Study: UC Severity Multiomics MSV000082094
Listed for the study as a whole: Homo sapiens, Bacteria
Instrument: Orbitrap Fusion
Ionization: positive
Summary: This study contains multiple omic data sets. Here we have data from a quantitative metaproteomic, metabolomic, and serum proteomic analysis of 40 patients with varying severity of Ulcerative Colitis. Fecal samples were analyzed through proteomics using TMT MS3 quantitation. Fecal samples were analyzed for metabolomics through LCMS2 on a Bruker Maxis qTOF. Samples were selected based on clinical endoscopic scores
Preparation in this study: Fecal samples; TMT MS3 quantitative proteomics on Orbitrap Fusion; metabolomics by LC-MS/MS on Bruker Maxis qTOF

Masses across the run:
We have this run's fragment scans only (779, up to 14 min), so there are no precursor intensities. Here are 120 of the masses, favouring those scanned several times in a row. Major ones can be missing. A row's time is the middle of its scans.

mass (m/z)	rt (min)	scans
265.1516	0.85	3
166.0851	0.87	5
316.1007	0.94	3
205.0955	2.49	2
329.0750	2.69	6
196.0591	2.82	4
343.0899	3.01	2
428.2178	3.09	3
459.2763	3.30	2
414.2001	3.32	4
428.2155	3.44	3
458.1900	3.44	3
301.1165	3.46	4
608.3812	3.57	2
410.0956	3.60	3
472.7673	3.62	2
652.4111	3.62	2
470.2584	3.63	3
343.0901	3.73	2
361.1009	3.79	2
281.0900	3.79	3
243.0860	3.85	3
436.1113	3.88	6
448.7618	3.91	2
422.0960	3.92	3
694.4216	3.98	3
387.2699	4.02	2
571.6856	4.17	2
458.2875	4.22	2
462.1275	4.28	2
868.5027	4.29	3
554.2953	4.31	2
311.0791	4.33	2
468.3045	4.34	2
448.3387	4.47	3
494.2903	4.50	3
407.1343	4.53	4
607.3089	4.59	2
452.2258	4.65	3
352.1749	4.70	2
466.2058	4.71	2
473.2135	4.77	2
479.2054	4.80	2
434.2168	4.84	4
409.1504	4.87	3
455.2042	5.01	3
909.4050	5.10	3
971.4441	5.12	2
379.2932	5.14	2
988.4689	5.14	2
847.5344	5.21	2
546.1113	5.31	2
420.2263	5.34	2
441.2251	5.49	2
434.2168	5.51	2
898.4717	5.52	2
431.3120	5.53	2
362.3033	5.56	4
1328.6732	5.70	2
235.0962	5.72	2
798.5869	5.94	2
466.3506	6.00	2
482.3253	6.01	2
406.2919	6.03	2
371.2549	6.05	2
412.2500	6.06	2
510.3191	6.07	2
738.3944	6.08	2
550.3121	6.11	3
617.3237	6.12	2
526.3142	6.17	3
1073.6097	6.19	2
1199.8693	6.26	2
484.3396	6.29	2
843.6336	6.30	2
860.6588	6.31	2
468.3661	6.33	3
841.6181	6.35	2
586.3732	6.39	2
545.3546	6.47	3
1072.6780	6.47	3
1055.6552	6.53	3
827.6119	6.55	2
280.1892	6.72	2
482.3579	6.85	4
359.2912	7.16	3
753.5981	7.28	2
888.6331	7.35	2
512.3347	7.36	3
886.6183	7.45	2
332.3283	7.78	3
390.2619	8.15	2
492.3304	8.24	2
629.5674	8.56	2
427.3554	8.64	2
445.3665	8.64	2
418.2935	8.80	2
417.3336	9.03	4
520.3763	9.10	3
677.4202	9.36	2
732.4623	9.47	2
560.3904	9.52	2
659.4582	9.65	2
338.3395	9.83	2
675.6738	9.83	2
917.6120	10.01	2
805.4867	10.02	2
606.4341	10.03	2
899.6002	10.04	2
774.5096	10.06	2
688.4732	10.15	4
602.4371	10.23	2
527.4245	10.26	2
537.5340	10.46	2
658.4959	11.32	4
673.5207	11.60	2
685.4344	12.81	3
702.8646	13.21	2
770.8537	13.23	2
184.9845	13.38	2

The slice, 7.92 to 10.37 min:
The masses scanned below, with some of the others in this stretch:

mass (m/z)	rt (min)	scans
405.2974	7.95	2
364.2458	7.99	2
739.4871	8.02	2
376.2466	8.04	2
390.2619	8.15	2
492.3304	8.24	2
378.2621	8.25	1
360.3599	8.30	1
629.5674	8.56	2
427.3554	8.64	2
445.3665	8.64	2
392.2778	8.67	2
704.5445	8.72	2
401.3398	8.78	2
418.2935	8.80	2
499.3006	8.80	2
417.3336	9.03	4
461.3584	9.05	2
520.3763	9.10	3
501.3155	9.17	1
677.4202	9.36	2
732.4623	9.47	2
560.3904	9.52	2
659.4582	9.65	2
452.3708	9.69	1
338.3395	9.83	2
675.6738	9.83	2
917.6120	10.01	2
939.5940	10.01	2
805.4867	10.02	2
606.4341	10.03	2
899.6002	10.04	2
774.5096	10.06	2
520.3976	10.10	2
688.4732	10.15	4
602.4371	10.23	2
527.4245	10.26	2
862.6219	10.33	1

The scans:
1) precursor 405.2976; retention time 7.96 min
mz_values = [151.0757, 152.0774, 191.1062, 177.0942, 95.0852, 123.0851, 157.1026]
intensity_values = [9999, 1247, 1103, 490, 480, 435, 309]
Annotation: Tentatively 11'-Carboxy-gamma-chromanol, Cc1c(O)cc2c(c1C)OC(C)(CCCC(C)CCCC(C)CCC(=O)O)CC2 or a related isomer (C25H40O4, [M+H]+). This scan alone may not settle the call.

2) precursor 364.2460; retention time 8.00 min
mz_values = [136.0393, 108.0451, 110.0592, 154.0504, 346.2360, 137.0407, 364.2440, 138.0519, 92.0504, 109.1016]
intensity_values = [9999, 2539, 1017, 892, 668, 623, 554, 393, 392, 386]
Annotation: Fragment formulas: 136.0393 C7H6NO2+, 110.0592 C6H8NO+, 108.0451 C6H6NO+. Likely 2-hydroxy-5-(tetradecanoylamino)benzoic acid, CCCCCCCCCCCCCC(=O)Nc1ccc(O)c(C(=O)O)c1 or a close isomer (C21H33NO4, [M+H]+). Class: Benzene and substituted derivatives.

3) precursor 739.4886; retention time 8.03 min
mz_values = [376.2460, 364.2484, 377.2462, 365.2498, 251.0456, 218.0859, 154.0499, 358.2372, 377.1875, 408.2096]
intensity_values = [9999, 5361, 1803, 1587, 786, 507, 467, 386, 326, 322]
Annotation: Best ion formula, uncertain: C43H67N2O8+. This scan alone may not settle the call.
Structure candidates for C43H66N2O8 [M+H]+, most likely first: 0.13 CCCC(CC(=O)C1CC2(CN1C(=O)C(CC(=O)CC(C(=O)N1CCOCC1)C1CCCCC1)C(C)(C)C)C(C)(C)C21COC1)C(=O)C(=O)CC1CC1; 0.87 other

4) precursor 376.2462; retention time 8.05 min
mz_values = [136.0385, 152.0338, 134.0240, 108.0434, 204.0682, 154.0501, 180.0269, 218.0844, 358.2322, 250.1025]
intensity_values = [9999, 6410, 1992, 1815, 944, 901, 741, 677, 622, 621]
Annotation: Composition C22H34NO4+; not identified further. Class: Benzene and substituted derivatives.

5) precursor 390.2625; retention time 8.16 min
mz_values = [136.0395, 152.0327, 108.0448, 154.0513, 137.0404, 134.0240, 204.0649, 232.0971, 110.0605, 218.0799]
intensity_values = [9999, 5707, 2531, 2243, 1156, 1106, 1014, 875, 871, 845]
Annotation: Assigned product ions: 152.0327 C7H6NO3+, 136.0395 C7H6NO2+, 108.0448 C6H6NO+. Ion C23H36NO4+, likely [M+H]+ of C23H35NO4; structure open. Class: Benzene and substituted derivatives.

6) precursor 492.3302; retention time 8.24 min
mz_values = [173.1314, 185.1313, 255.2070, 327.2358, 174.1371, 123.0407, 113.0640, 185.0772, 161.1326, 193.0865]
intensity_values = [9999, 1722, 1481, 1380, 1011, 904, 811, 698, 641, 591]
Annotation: Best ion formula, uncertain: C28H46NO6+.
Structure candidates for C28H42O6 [M+NH4]+, most likely first: 0.11 Ambruticin, CCC1OC(C(C)=CC(C)C=CC2C(C)C2C=CC2OC(CC(=O)O)CC(O)C2O)CC=C1C; 0.06 CC=C(C)C(=O)OC1CC2C(CCC3CC(OC(C)=O)CCC32C)C2(O)CCC(C(C)=O)C12C; 0.83 other

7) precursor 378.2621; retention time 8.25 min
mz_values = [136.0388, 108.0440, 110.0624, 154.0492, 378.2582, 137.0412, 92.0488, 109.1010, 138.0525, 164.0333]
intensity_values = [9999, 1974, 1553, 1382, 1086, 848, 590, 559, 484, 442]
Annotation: Composition C22H36NO4+; not identified further. Class: Benzene and substituted derivatives.

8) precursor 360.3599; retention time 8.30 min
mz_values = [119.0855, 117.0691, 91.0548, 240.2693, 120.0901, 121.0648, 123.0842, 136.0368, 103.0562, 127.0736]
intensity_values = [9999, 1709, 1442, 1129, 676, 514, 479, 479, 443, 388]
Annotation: Assigned product ions: 119.0855 C9H11+, 117.0691 C9H9+, 91.0548 C7H7+. Composition C25H46N+; not identified further. Class: Benzene and substituted derivatives.

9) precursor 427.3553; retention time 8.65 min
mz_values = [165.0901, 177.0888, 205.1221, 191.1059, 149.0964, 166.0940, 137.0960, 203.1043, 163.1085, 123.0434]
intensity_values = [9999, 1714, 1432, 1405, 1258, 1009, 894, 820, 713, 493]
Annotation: Peaks explained: 177.0888 C11H13O2+, 165.0901 C10H13O2+. Composition C29H47O2+; not identified further. Class: Prenol lipids.
Structure candidates for C29H46O2 [M+H]+, most likely first: 0.48 CC(C)=CCCC(C)=CCCC(C)CCCC1(C)CCc2c(C)c(O)c(C)c(C)c2O1; 0.52 other

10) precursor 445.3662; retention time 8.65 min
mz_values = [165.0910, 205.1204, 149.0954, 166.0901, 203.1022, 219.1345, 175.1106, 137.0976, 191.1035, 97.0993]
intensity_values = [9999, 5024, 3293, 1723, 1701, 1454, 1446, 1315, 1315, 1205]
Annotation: Composition C29H49O3+; not identified further. Class: Prenol lipids.
Structure candidates for C29H48O3 [M+H]+, most likely first: 0.07 Cc1c(C)c2c(c(C)c1O)CC(=O)C(C)(CCCC(C)CCCC(C)CCCC(C)C)O2; 0.05 Cc1c(C)c2c(c(C)c1O)CCC(C)(CCCC(C)CCCC(C)CCCC(C)C=O)O2 (in silico); 0.88 other

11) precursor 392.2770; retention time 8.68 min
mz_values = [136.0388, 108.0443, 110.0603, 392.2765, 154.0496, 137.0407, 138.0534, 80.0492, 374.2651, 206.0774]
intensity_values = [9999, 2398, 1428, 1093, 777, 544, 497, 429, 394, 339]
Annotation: Composition C23H38NO4+; not identified further. Class: Benzene and substituted derivatives.

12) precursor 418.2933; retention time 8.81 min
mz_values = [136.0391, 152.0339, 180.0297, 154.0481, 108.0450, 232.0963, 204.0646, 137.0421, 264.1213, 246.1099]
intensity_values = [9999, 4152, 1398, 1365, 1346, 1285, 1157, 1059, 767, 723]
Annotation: Fragment formulas: 154.0481 C7H8NO3+, 152.0339 C7H6NO3+, 136.0391 C7H6NO2+. Composition C25H40NO4+; not identified further. Class: Benzene and substituted derivatives.

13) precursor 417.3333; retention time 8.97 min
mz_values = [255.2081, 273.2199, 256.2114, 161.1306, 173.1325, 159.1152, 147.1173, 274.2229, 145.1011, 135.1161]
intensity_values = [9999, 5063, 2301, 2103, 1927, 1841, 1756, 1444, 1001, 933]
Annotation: Assigned product ions: 273.2199 C19H29O+, 255.2081 C19H27+, 161.1306 C12H17+. Formula C27H44O3, ion [M+H]+. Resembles Tigogenin (CC1CCC2(OC1)OC1CC3C4CCC5CC(O)CCC5(C)C4CCC3(C)C1C2C) but not peak for peak; possibly an isomer. Compound class: Prenol lipids.

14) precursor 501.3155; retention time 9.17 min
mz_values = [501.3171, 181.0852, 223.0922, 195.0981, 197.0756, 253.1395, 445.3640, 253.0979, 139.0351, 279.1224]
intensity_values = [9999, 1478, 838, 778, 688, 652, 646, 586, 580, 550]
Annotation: Best ion formula, uncertain: C28H46NaO6+.

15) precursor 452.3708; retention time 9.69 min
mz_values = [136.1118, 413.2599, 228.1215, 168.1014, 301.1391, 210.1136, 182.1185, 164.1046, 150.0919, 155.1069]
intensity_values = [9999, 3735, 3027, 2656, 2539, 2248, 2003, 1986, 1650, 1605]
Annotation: Best ion formula, uncertain: C27H50NO4+.

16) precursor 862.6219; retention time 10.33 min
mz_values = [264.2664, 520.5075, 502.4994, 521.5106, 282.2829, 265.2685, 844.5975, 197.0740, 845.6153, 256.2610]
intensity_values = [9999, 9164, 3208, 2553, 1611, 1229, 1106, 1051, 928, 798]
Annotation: Peaks explained: 520.5075 C34H66NO2+, 264.2664 C18H34N+. [M+H]+ of C46H87NO13. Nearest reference: Hex2Cer 18:1;O2/16:0; the fit is partial. Compound class: dihexosylceramide.

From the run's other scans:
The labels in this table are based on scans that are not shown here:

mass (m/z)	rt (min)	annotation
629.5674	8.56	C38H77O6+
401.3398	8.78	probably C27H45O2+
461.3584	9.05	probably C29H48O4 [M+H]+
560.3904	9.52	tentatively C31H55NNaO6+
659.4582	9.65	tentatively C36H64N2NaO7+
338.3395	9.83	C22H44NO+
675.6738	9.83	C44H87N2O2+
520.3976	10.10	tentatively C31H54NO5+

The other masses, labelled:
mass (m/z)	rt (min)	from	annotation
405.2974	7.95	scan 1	tentatively 11'-Carboxy-gamma-chromanol or an isomer, C25H40O4 [M+H]+
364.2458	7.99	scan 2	likely 2-hydroxy-5-(tetradecanoylamino)benzoic acid or an isomer, C21H33NO4 [M+H]+
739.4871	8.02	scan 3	tentatively C43H67N2O8+
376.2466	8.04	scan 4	C22H34NO4+
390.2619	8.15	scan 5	probably C23H35NO4 [M+H]+
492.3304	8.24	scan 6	tentatively C28H46NO6+
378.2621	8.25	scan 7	C22H36NO4+
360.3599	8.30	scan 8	C25H46N+
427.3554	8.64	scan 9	C29H47O2+
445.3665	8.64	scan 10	C29H49O3+
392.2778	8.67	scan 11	C23H38NO4+
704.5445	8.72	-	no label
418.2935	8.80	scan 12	C25H40NO4+
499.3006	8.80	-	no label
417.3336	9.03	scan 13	tentatively Tigogenin or an isomer, C27H44O3 [M+H]+
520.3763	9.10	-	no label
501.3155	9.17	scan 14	tentatively C28H46NaO6+
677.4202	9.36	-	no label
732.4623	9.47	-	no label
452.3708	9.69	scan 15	tentatively C27H50NO4+
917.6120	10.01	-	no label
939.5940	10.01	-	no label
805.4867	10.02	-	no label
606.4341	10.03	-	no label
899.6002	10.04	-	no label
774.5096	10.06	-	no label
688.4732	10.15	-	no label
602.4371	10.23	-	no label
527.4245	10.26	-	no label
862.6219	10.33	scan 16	tentatively Hex2Cer 18:1;O2/16:0 or an isomer, C46H87NO13 [M+H]+